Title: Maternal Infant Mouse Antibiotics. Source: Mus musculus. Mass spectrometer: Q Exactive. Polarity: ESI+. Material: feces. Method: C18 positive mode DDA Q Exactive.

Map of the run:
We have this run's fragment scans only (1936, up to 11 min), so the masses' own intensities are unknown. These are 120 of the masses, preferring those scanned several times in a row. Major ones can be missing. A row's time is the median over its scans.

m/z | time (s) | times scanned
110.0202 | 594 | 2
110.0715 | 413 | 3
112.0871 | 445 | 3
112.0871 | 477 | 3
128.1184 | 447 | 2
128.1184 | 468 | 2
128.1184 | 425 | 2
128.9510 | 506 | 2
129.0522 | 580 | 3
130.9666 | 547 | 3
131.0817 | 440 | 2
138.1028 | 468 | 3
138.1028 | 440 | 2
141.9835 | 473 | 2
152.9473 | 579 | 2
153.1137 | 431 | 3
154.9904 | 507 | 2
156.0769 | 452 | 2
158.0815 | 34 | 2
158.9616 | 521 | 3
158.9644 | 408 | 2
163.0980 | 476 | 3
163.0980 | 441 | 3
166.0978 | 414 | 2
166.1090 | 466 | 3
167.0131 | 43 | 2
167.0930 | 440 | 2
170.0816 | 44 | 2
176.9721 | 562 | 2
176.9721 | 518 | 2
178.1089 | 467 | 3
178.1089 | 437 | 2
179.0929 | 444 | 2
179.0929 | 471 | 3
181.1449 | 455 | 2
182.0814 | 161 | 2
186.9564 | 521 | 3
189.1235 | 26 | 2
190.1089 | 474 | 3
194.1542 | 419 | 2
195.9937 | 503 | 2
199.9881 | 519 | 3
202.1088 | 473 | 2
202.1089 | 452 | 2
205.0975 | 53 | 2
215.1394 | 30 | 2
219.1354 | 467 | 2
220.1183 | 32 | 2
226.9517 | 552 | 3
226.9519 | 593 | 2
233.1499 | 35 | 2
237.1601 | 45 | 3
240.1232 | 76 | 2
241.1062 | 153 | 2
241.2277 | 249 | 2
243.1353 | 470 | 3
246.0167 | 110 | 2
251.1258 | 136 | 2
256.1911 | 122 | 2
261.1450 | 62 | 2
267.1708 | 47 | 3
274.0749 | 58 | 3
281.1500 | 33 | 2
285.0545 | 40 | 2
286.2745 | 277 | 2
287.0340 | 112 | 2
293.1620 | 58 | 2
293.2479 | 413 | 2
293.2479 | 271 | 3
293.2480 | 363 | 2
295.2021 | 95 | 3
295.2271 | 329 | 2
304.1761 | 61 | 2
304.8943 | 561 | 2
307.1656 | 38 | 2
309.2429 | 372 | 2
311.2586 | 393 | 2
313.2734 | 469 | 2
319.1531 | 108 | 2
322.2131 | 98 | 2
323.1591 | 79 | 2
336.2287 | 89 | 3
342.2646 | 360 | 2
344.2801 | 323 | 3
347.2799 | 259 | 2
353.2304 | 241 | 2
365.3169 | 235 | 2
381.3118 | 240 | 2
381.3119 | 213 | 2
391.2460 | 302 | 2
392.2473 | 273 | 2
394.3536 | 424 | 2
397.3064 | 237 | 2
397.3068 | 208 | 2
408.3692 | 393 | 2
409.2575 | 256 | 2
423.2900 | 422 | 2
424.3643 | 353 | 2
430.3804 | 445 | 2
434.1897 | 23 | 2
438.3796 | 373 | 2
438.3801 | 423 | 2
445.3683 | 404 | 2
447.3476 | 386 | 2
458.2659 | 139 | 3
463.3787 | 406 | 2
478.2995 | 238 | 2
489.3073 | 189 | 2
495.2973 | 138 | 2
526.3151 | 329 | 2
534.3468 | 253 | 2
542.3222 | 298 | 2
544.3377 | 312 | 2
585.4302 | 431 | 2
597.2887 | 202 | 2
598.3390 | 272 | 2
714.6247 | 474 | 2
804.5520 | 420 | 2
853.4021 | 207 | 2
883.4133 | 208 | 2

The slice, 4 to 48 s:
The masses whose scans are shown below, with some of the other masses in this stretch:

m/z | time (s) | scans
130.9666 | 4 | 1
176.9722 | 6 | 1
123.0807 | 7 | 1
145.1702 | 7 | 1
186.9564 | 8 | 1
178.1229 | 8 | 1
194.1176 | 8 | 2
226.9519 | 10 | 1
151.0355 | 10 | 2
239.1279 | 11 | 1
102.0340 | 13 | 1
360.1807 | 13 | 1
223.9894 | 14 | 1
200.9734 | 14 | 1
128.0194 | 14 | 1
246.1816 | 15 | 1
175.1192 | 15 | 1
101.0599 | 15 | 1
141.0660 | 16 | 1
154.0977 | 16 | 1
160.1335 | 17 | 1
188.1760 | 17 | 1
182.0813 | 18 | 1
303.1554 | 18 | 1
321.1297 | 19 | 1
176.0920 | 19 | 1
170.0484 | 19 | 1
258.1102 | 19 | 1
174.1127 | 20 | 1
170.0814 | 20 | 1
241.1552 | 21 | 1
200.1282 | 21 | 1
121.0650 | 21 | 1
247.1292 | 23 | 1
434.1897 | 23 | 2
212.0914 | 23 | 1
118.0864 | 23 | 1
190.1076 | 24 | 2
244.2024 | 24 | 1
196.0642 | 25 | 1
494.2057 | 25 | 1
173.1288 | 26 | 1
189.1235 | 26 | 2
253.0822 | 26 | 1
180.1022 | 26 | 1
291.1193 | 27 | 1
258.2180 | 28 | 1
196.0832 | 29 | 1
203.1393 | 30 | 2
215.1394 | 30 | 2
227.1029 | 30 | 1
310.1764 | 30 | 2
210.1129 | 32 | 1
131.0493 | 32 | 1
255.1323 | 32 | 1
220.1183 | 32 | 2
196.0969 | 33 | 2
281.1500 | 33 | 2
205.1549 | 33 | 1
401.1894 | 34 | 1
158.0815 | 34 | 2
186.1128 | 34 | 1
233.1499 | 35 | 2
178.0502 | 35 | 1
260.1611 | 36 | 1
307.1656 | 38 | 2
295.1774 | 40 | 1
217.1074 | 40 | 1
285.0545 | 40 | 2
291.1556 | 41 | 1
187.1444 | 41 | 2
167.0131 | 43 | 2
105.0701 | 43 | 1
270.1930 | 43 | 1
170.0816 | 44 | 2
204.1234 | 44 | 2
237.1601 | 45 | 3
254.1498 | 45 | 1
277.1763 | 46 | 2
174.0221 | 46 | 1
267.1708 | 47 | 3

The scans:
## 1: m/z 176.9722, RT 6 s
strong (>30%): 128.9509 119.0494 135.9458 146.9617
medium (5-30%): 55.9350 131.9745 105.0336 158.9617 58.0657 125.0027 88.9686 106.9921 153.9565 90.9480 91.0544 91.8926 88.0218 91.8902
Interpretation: Likely inorganic or metal-containing ion.

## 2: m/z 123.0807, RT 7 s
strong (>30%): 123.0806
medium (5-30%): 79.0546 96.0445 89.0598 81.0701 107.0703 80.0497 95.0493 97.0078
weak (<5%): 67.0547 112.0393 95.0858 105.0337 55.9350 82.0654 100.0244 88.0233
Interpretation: Ion C8H11O+, likely [M+H]+ of C8H10O; structure open.

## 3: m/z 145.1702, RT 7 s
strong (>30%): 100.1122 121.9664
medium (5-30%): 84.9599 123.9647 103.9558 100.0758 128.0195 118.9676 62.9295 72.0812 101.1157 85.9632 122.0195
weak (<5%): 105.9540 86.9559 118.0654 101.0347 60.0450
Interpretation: Ion C8H21N2+, likely [M+H]+ of C8H20N2; structure open. Much of the strong signal is not assigned to this ion.

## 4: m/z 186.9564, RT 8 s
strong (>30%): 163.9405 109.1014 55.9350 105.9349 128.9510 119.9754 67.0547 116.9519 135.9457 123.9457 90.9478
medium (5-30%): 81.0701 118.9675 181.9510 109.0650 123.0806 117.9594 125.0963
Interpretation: Likely inorganic or metal-containing ion.

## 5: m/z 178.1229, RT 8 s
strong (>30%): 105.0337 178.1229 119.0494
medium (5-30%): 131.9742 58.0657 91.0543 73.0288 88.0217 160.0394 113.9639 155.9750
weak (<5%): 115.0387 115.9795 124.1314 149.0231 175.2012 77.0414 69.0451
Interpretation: Tentative composition C11H16NO+. Possibly formed in the source.
Assigned peaks:
m/z 58.0657 C3H8N+ (loss of C8H8O)
m/z 91.0543 C7H7+ (loss of C4H9NO)
m/z 105.0337 C7H5O+ (loss of C4H11N)
m/z 119.0494 C8H7O+ (loss of C3H9N)
m/z 178.1229 C11H16NO+ (precursor)

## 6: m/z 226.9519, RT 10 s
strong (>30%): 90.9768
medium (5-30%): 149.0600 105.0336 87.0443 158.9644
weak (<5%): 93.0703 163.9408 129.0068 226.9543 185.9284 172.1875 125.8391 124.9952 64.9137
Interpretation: Likely salt cluster ion.

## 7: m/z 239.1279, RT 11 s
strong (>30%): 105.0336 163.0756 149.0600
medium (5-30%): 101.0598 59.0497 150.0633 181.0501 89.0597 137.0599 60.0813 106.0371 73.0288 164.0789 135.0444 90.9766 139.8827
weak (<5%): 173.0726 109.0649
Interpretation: Ion C13H19O4+, likely [M+H]+ of C13H18O4; structure open.
Assigned peaks:
m/z 59.0497 C3H7O+ (loss of C10H12O3)
m/z 73.0288 C3H5O2+ (loss of C10H14O2)
m/z 89.0597 C4H9O2+ (loss of C9H10O2)
m/z 101.0598 C5H9O2+ (loss of C8H10O2)
m/z 105.0336 C7H5O+ (loss of C6H14O3)
m/z 109.0649 C7H9O+ (loss of C6H10O3)
m/z 135.0444 C8H7O2+ (loss of C5H12O2)
m/z 137.0599 C8H9O2+ (loss of C5H10O2)
m/z 149.0600 C9H9O2+ (loss of C4H10O2)
m/z 163.0756 C10H11O2+ (loss of C3H8O2)
m/z 181.0501 C9H9O4+ (loss of C4H10)

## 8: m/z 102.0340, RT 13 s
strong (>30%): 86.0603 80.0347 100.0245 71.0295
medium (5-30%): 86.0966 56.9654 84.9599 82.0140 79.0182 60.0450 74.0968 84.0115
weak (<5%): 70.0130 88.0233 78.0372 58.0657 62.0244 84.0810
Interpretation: Formula: undetermined. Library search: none.

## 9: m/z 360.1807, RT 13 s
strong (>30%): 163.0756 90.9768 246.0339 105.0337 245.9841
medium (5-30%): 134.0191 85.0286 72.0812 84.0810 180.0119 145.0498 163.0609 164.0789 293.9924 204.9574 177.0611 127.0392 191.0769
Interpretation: Tentative composition C20H26NO5+.

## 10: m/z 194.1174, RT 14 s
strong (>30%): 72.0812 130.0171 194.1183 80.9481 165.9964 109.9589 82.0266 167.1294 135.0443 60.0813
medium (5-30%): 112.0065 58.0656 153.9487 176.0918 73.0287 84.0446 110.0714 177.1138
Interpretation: Tentative composition C11H16NO2+. This scan alone may not settle the call.

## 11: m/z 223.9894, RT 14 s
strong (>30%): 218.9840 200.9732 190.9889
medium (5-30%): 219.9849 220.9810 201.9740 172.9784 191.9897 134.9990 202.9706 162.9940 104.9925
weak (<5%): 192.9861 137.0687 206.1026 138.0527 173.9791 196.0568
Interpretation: Likely metal adduct ion.

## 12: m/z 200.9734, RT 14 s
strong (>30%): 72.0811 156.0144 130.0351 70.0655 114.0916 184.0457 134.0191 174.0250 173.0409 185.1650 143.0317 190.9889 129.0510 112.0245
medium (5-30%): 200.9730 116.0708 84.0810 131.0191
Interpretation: Formula: undetermined. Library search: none.

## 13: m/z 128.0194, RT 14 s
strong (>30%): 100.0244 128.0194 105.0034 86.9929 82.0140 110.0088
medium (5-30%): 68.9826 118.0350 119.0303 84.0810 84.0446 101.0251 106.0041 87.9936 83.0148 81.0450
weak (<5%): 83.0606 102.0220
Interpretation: Reads as magnesium adduct ion (MgC3H6NO3+).

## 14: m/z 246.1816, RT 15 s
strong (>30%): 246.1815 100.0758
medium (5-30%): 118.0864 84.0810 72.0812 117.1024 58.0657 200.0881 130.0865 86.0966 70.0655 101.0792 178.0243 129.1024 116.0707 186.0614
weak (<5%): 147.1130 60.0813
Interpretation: Composition C11H24N3O3+; not identified further. Class: Carboxylic acids and derivatives.
Assigned peaks:
m/z 58.0657 C3H8N+ (loss of C8H16N2O3)
m/z 60.0813 C3H10N+ (loss of C8H14N2O3)
m/z 70.0655 C4H8N+ (loss of C7H16N2O3)
m/z 72.0812 C4H10N+ (loss of C7H14N2O3)
m/z 84.0810 C5H10N+ (loss of C6H14N2O3)
m/z 86.0966 C5H12N+ (loss of C6H12N2O3)
m/z 100.0758 C5H10NO+ (loss of C6H14N2O2)
m/z 116.0707 C5H10NO2+ (loss of C6H14N2O)
m/z 117.1024 C5H13N2O+ (loss of C6H11NO2)
m/z 118.0864 C5H12NO2+ (loss of C6H12N2O)
m/z 129.1024 C6H13N2O+ (loss of C5H11NO2)
m/z 130.0865 C6H12NO2+ (loss of C5H12N2O)
m/z 147.1130 C6H15N2O2+ (loss of C5H9NO)
m/z 246.1815 C11H24N3O3+ (precursor)

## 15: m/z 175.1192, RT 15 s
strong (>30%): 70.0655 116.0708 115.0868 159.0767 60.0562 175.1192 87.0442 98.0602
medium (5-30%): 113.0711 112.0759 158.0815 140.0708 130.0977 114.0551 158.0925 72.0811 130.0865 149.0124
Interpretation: [M+H]+ of C6H14N4O2, probably Arginine, NC(N)=NCCCC(N)C(=O)O. Class: Carboxylic acids and derivatives.
Assigned peaks:
m/z 70.0655 C4H8N+ (loss of C2H7N3O2)
m/z 72.0811 C4H10N+ (loss of C2H5N3O2)
m/z 87.0442 C4H7O2+ (loss of C2H8N4)
m/z 98.0602 C5H8NO+ (loss of CH7N3O)
m/z 113.0711 C5H9N2O+ (loss of CH6N2O)
m/z 114.0551 C5H8NO2+ (loss of CH7N3)
m/z 115.0868 C5H11N2O+ (loss of CH4N2O)
m/z 116.0708 C5H10NO2+ from *CCCC(N)C(=O)O
m/z 130.0977 C5H12N3O+ (loss of CH3NO)
m/z 158.0925 C6H12N3O2+ (loss of NH3)
m/z 175.1192 C6H15N4O2+ (precursor)
Chance of each structure for C6H14N4O2 [M+H]+:
Arginine, NC(N)=NCCCC(N)C(=O)O 0.88
other 0.12

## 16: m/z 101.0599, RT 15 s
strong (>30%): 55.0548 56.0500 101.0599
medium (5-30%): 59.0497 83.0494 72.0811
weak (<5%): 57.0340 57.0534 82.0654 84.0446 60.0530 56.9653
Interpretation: Ion C5H9O2+, likely [M+H]+ of C5H8O2; structure open.
Assigned peaks:
m/z 55.0548 C4H7+ (loss of CH2O2)
m/z 59.0497 C3H7O+ (loss of C2H2O)
m/z 83.0494 C5H7O+ (loss of H2O)
m/z 101.0599 C5H9O2+ (precursor)
Chance of each structure for C5H8O2 [M+H]+:
5-valerolactone, O=C1CCCCO1 0.25
4-pentenoic acid, C=CCCC(=O)O 0.05
Gamma-Valerolactone, CC1CCC(=O)O1 0.05
Glutaraldehyde, O=CCCCC=O 0.03
other 0.62

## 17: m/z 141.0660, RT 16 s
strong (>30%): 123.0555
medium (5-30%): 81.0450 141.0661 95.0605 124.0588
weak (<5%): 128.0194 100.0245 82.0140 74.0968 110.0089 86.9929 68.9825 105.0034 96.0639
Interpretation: [M+H]+ of C6H8N2O2; best candidate, uncertain: imidazole propionate, O=C(O)CCc1c[nH]cn1.
Assigned peaks:
m/z 81.0450 C4H5N2+ (loss of C2H4O2)
m/z 95.0605 C5H7N2+ (loss of CH2O2)
m/z 123.0555 C6H7N2O+ (loss of H2O)
m/z 141.0661 C6H9N2O2+ (precursor)
Chance of each structure for C6H8N2O2 [M+H]+:
imidazole propionate, O=C(O)CCc1c[nH]cn1 0.53
2-(1,2-dihydropyrazin-2-yl)acetic acid, O=C(O)CC1C=NC=CN1 0.05
other 0.42

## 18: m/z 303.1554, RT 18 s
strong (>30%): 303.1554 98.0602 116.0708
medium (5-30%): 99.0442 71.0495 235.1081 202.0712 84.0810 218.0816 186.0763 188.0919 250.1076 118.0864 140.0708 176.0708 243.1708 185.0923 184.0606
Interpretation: Tentative composition C13H23N2O6+.
Assigned peaks:
m/z 71.0495 C4H7O+
m/z 84.0810 C5H10N+
m/z 98.0602 C5H8NO+
m/z 99.0442 C5H7O2+
m/z 116.0708 C5H10NO2+ (loss of C8H13NO4)
m/z 118.0864 C5H12NO2+ (loss of C8H11NO4)
m/z 140.0708 C7H10NO2+ (loss of C6H13NO4)
m/z 176.0708 C10H10NO2+
m/z 184.0606 C8H10NO4+ (loss of C5H13NO2)
m/z 185.0923 C8H13N2O3+ (loss of C5H10O3)
m/z 186.0763 C8H12NO4+ (loss of C5H11NO2)
m/z 188.0919 C8H14NO4+ (loss of C5H9NO2)
m/z 202.0712 C8H12NO5+ (loss of C5H11NO)
m/z 218.0816 C12H12NO3+
m/z 235.1081 C12H15N2O3+
m/z 250.1076 C13H16NO4+ (loss of 2 H2O + NH3)
m/z 303.1554 C13H23N2O6+ (precursor)
Chance of each structure for C13H22N2O6 [M+H]+:
Mycosporine glutaminol, COC1=C(NC(CO)CCC(N)=O)CC(O)(CO)CC1=O 0.11
other 0.89

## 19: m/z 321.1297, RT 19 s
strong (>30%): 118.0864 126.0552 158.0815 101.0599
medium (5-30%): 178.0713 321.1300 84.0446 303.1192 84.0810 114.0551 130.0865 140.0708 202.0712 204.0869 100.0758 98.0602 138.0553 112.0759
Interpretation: Ion C12H21N2O8+, likely [M+H]+ of C12H20N2O8; structure open. Class: Carboxylic acids and derivatives.
Assigned peaks:
m/z 84.0446 C4H6NO+
m/z 84.0810 C5H10N+
m/z 98.0602 C5H8NO+
m/z 100.0758 C5H10NO+
m/z 101.0599 C5H9O2+
m/z 112.0759 C6H10NO+
m/z 114.0551 C5H8NO2+
m/z 118.0864 C5H12NO2+
m/z 126.0552 C6H8NO2+ (loss of C6H13NO6)
m/z 130.0865 C6H12NO2+ (loss of C6H9NO6)
m/z 138.0553 C7H8NO2+ (loss of C5H13NO6)
m/z 140.0708 C7H10NO2+ (loss of C5H11NO6)
m/z 158.0815 C7H12NO3+ (loss of C5H9NO5)
m/z 178.0713 C6H12NO5+ (loss of C6H9NO3)
m/z 202.0712 C8H12NO5+ (loss of C4H9NO3)
m/z 204.0869 C8H14NO5+ (loss of C4H7NO3)
m/z 303.1192 C12H19N2O7+ (loss of H2O)
m/z 321.1300 C12H21N2O8+ (precursor)
Chance of each structure for C12H20N2O8 [M+H]+:
Mugineic acid, O=C(O)C(O)CCNC(C(=O)O)C(O)CN1CCC1C(=O)O 0.41
3-epi-3-hydroxy-2'-deoxymugineic acid, O=C(O)C(O)CCNC(CCN1CC(O)C1C(=O)O)C(=O)O 0.14
other 0.45

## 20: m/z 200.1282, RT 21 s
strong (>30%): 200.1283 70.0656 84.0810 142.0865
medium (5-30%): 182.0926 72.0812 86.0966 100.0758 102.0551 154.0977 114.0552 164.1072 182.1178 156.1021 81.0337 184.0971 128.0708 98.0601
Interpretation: Composition C10H18NO3+; not identified further.
Assigned peaks:
m/z 70.0656 C4H8N+ (loss of C6H10O3)
m/z 72.0812 C4H10N+ (loss of C6H8O3)
m/z 81.0337 C5H5O+ (loss of C5H13NO2)
m/z 84.0810 C5H10N+ (loss of C5H8O3)
m/z 86.0966 C5H12N+ (loss of C5H6O3)
m/z 98.0601 C5H8NO+ (loss of C5H10O2)
m/z 100.0758 C5H10NO+ (loss of C5H8O2)
m/z 102.0551 C4H8NO2+ (loss of C6H10O)
m/z 114.0552 C5H8NO2+ (loss of C5H10O)
m/z 128.0708 C6H10NO2+ (loss of C4H8O)
m/z 142.0865 C7H12NO2+ (loss of C3H6O)
m/z 156.1021 C8H14NO2+ (loss of C2H4O)
m/z 164.1072 C10H14NO+ (loss of 2 H2O)
m/z 182.1178 C10H16NO2+ (loss of H2O)
m/z 184.0971 C9H14NO3+ (loss of CH4)
m/z 200.1283 C10H18NO3+ (precursor)

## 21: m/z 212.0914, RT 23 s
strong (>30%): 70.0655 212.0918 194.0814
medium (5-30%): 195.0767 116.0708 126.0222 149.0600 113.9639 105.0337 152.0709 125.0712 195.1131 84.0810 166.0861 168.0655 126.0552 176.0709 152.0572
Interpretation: Composition C10H14NO4+; not identified further.
Assigned peaks:
m/z 70.0655 C4H8N+ (loss of C6H6O4)
m/z 84.0810 C5H10N+ (loss of C5H4O4)
m/z 105.0337 C7H5O+ (loss of C3H9NO3)
m/z 116.0708 C5H10NO2+ (loss of C5H4O2)
m/z 126.0552 C6H8NO2+ (loss of C4H6O2)
m/z 149.0600 C9H9O2+ (loss of CH5NO2)
m/z 152.0709 C8H10NO2+ (loss of C2H4O2)
m/z 166.0861 C9H12NO2+ (loss of CH2O2)
m/z 168.0655 C8H10NO3+ (loss of C2H4O)
m/z 176.0709 C10H10NO2+ (loss of 2 H2O)
m/z 194.0814 C10H12NO3+ (loss of H2O)
m/z 212.0918 C10H14NO4+ (precursor)

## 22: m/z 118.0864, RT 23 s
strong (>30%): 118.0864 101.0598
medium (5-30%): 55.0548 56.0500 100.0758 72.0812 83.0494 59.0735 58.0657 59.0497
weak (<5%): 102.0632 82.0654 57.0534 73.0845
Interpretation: C5H11NO2, [M+H]+: 5-aminopentanoate or an isomer (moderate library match). NCCCCC(=O)O The isomer 3-Amino-2,2-dimethylpropanoic acid (CC(C)(CN)C(=O)O) fits about as well.
Assigned peaks:
m/z 55.0548 C4H7+ (loss of CH5NO2)
m/z 56.0500 C3H6N+ (loss of C2H6O2)
m/z 58.0657 C3H8N+ (loss of C2H4O2)
m/z 59.0497 C3H7O+ (loss of C2H5NO)
m/z 72.0812 C4H10N+ (loss of CH2O2)
m/z 82.0654 C5H8N+ (loss of 2 H2O)
m/z 83.0494 C5H7O+ (loss of H2O + NH3)
m/z 100.0758 C5H10NO+ (loss of H2O)
m/z 101.0598 C5H9O2+ (loss of NH3)
m/z 118.0864 C5H12NO2+ (precursor)

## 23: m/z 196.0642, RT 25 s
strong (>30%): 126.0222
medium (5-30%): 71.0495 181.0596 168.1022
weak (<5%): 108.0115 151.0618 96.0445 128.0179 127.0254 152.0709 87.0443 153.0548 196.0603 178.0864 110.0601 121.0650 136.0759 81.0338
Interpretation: Ion C6H14NO4S+, likely [M+H]+ of C6H13NO4S; structure open.
Assigned peaks:
m/z 71.0495 C4H7O+ (loss of C2H7NO3S)
m/z 126.0222 C2H8NO3S+ (loss of C4H6O)
Chance of each structure for C6H13NO4S [M+H]+:
2-(butanoylamino)ethanesulfonic acid, CCCC(=O)NCCS(=O)(=O)O (in silico) 0.14
other 0.86

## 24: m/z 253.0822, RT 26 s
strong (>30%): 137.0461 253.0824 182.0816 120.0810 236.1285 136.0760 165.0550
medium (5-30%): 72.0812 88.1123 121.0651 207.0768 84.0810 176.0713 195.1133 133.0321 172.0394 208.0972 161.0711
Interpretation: Mass differences fit CH2O2 to 207.0768. By mass alone: 137.0461 C5H5N4O+, 136.0760 C8H10NO+, 121.0651 C8H9O+, 120.0810 C8H10N+, 84.0810 C5H10N+, 72.0812 C4H10N+. Formula: undetermined. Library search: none.

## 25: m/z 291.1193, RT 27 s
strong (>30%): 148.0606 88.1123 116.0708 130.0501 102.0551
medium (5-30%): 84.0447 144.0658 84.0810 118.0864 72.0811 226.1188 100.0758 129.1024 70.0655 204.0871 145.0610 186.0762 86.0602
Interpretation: Ion C11H19N2O7+, likely [M+H]+ of C11H18N2O7; structure open. Class: Carboxylic acids and derivatives.
Assigned peaks:
m/z 70.0655 C4H8N+
m/z 72.0811 C4H10N+
m/z 84.0447 C4H6NO+
m/z 84.0810 C5H10N+
m/z 86.0602 C4H8NO+
m/z 88.1123 C5H14N+
m/z 100.0758 C5H10NO+ (loss of C6H9NO6)
m/z 102.0551 C4H8NO2+ (loss of C7H11NO5)
m/z 116.0708 C5H10NO2+ (loss of C6H9NO5)
m/z 118.0864 C5H12NO2+ (loss of C6H7NO5)
m/z 129.1024 C6H13N2O+ (loss of C5H6O6)
m/z 130.0501 C5H8NO3+ (loss of C6H11NO4)
m/z 144.0658 C6H10NO3+ (loss of C5H9NO4)
m/z 145.0610 C5H9N2O3+ (loss of C6H10O4)
m/z 148.0606 C5H10NO4+ (loss of C6H9NO3)
m/z 186.0762 C8H12NO4+ (loss of C3H7NO3)
m/z 204.0871 C8H14NO5+ (loss of C3H5NO2)
Chance of each structure for C11H18N2O7 [M+H]+:
CC(O)C(=O)NC(C)C(=O)NC(CCC(=O)O)C(=O)O 0.10
other 0.90

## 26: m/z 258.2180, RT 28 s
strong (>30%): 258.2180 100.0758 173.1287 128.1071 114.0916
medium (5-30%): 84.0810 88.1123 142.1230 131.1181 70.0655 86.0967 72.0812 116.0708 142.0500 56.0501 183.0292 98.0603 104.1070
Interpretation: Tentative composition C13H28N3O2+.
Assigned peaks:
m/z 56.0501 C3H6N+
m/z 70.0655 C4H8N+ (loss of C9H20N2O2)
m/z 72.0812 C4H10N+ (loss of C9H18N2O2)
m/z 84.0810 C5H10N+ (loss of C8H18N2O2)
m/z 86.0967 C5H12N+ (loss of C8H16N2O2)
m/z 88.1123 C5H14N+ (loss of C8H14N2O2)
m/z 98.0603 C5H8NO+ (loss of C8H20N2O)
m/z 100.0758 C5H10NO+ (loss of C8H18N2O)
m/z 104.1070 C5H14NO+ (loss of C8H14N2O)
m/z 114.0916 C6H12NO+ (loss of C7H16N2O)
m/z 116.0708 C5H10NO2+ (loss of C8H18N2)
m/z 128.1071 C7H14NO+ (loss of C6H14N2O)
m/z 131.1181 C6H15N2O+ (loss of C7H13NO)
m/z 142.1230 C8H16NO+ (loss of C5H12N2O)
m/z 173.1287 C8H17N2O2+ (loss of C5H11N)
m/z 258.2180 C13H28N3O2+ (precursor)

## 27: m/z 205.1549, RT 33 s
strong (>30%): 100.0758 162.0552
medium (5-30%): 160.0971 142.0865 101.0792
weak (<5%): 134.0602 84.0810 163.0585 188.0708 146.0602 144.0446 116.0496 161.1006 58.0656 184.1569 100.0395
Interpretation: Tentative composition C9H21N2O3+. Another ion of the same compound would help confirm this.
Assigned peaks:
m/z 100.0758 C5H10NO+ (loss of C4H11NO2)
m/z 142.0865 C7H12NO2+
m/z 160.0971 C7H14NO3+ (loss of C2H7N)

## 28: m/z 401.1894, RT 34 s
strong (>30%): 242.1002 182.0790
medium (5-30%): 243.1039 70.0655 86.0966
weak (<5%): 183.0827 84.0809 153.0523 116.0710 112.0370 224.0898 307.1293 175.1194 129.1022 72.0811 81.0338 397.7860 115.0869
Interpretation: By mass alone: 86.0966 C5H12N+, 70.0655 C4H8N+. Formula: undetermined. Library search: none.

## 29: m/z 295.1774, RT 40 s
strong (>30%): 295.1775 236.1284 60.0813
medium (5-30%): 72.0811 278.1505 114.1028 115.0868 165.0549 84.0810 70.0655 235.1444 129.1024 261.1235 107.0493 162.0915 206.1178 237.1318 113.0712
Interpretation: Tentative composition C14H23N4O3+.
Assigned peaks:
m/z 60.0813 C3H10N+
m/z 70.0655 C4H8N+
m/z 72.0811 C4H10N+
m/z 84.0810 C5H10N+
m/z 107.0493 C7H7O+ (loss of C7H16N4O2)
m/z 113.0712 C5H9N2O+ (loss of C9H14N2O2)
m/z 114.1028 C5H12N3+ (loss of C9H11NO3)
m/z 115.0868 C5H11N2O+ (loss of C9H12N2O2)
m/z 129.1024 C6H13N2O+ (loss of C8H10N2O2)
m/z 162.0915 C10H12NO+ (loss of C4H11N3O2)
m/z 165.0549 C9H9O3+ (loss of C5H14N4)
m/z 206.1178 C12H16NO2+ (loss of C2H7N3O)
m/z 235.1444 C13H19N2O2+ (loss of CH4N2O)
m/z 236.1284 C13H18NO3+ (loss of CH5N3)
m/z 278.1505 C14H20N3O3+ (loss of NH3)
m/z 295.1775 C14H23N4O3+ (precursor)

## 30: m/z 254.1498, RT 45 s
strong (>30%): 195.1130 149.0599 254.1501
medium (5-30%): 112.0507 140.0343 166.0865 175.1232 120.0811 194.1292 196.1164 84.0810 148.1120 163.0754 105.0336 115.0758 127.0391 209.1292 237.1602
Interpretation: Ion C12H20N3O3+, likely [M+H]+ of C12H19N3O3; structure open. Class: Carboxylic acids and derivatives. This scan alone may not settle the call.
Assigned peaks:
m/z 84.0810 C5H10N+ (loss of C7H10N2O3)
m/z 105.0336 C7H5O+ (loss of C5H15N3O2)
m/z 112.0507 C4H6N3O+ (loss of C8H14O2)
m/z 115.0758 C6H11O2+ (loss of C6H9N3O)
m/z 120.0811 C8H10N+ (loss of C4H10N2O3)
m/z 127.0391 C6H7O3+ (loss of C6H13N3)
m/z 140.0343 C6H6NO3+ (loss of C6H14N2)
m/z 148.1120 C10H14N+ (loss of C2H6N2O3)
m/z 149.0599 C9H9O2+ (loss of C3H11N3O)
m/z 163.0754 C10H11O2+ (loss of C2H9N3O)
m/z 166.0865 C9H12NO2+ (loss of C3H8N2O)
m/z 175.1232 C11H15N2+ (loss of CH5NO3)
m/z 194.1292 C10H16N3O+ (loss of C2H4O2)
m/z 195.1130 C10H15N2O2+ (loss of C2H5NO)
m/z 209.1292 C11H17N2O2+ (loss of CH3NO)
m/z 254.1501 C12H20N3O3+ (precursor)
Chance of each structure for C12H19N3O3 [M+H]+:
CC(=O)NCCCC1NC(=O)C2CCCN2C1=O (in silico) 0.17
other 0.83

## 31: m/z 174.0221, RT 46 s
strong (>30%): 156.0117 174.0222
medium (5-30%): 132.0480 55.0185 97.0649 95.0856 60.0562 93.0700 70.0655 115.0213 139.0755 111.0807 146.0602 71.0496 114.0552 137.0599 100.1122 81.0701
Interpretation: Ion C6H8NO3S+, likely [M+H]+ of C6H7NO3S; structure open.
Assigned peaks:
m/z 55.0185 C3H3O+ (loss of C3H5NO2S)
m/z 70.0655 C4H8N+ (loss of C2O3S)
m/z 71.0496 C4H7O+ (loss of C2HNO2S)
m/z 114.0552 C5H8NO2+ (loss of COS)
m/z 115.0213 C5H7OS+ (loss of CHNO2)
m/z 156.0117 C6H6NO2S+ (loss of H2O)
m/z 174.0222 C6H8NO3S+ (precursor)
Chance of each structure for C6H7NO3S [M+H]+:
2-(1-hydroxyethyl)-1,3-thiazole-4-carboxylic acid, CC(O)c1nc(C(=O)O)cs1 0.17
other 0.83

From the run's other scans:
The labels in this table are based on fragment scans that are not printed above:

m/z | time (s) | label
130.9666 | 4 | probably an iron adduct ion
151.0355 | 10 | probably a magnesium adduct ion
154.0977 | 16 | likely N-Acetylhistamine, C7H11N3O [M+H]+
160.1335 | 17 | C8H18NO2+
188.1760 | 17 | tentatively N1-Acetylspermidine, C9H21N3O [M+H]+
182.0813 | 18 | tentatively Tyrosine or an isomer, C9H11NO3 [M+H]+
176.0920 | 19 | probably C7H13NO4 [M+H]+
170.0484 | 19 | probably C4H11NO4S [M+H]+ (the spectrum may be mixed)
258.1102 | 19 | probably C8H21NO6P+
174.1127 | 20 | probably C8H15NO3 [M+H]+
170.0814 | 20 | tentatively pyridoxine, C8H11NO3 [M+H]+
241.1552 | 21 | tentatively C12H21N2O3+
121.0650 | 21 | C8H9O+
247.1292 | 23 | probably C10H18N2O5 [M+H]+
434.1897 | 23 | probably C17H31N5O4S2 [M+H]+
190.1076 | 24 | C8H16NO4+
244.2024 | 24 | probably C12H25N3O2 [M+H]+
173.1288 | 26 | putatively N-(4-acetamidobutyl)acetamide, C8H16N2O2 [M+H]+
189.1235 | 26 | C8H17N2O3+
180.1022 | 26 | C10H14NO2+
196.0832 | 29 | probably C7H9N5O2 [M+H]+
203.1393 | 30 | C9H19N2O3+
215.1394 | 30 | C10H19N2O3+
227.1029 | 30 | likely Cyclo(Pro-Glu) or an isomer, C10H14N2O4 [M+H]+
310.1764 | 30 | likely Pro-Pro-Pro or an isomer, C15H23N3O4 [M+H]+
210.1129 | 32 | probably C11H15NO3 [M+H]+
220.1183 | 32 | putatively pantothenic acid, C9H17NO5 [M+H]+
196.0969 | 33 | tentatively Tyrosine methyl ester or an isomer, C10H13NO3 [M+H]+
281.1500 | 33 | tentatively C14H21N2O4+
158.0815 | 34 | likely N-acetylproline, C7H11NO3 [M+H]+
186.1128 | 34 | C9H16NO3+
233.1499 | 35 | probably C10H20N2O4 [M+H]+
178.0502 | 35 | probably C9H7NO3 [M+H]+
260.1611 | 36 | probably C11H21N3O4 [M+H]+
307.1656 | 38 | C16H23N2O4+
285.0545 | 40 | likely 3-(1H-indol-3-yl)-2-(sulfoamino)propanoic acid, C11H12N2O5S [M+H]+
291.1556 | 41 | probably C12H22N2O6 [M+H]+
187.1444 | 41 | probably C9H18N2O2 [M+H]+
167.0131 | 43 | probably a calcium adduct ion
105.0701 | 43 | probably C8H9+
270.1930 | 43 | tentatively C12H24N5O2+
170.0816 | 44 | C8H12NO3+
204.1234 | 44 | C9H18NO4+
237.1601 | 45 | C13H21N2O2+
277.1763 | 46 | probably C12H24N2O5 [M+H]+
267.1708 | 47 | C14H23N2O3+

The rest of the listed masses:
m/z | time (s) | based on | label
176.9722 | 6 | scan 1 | probably an inorganic or metal-containing ion
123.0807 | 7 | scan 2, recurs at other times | probably C8H10O [M+H]+ (perhaps background, or a peak's tail)
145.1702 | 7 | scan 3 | probably C8H20N2 [M+H]+ (the spectrum may be mixed)
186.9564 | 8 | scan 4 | probably an inorganic or metal-containing ion
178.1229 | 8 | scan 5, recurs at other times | tentatively C11H16NO+ (perhaps background, or a peak's tail)
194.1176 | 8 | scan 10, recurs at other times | tentatively C11H16NO2+ (perhaps background, or a peak's tail)
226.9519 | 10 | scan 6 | probably a salt cluster ion
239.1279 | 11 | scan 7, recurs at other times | probably C13H18O4 [M+H]+ (perhaps background, or a peak's tail)
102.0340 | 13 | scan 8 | no label
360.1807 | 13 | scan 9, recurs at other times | tentatively C20H26NO5+ (perhaps background, or a peak's tail)
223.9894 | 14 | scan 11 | probably a metal adduct ion
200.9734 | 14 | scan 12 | no label
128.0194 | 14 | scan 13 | probably a magnesium adduct ion
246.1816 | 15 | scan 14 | C11H24N3O3+
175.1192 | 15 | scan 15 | likely Arginine, C6H14N4O2 [M+H]+
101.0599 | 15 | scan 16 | probably C5H8O2 [M+H]+
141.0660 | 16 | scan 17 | tentatively imidazole propionate, C6H8N2O2 [M+H]+
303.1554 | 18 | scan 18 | tentatively C13H23N2O6+
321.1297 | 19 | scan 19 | probably C12H20N2O8 [M+H]+
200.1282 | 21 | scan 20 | C10H18NO3+
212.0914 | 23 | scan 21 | C10H14NO4+
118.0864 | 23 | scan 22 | tentatively 5-aminopentanoate or an isomer, C5H11NO2 [M+H]+
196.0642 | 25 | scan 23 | probably C6H13NO4S [M+H]+
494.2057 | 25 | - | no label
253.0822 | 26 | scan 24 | no label
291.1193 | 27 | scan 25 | probably C11H18N2O7 [M+H]+
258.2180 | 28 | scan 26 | tentatively C13H28N3O2+
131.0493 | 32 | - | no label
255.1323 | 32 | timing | probably [M+Na]+ of the molecule that gives 233.1499 (C10H20N2O4)
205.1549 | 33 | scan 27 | tentatively C9H21N2O3+
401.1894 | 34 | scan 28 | no label
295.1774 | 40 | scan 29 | tentatively C14H23N4O3+
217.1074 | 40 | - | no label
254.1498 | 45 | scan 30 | probably C12H19N3O3 [M+H]+
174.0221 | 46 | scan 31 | probably C6H7NO3S [M+H]+

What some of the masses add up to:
- At 35 s, 2 masses probably come from one molecule, C10H20N2O4: 233.1499 [M+H]+ and 255.1323 [M+Na]+.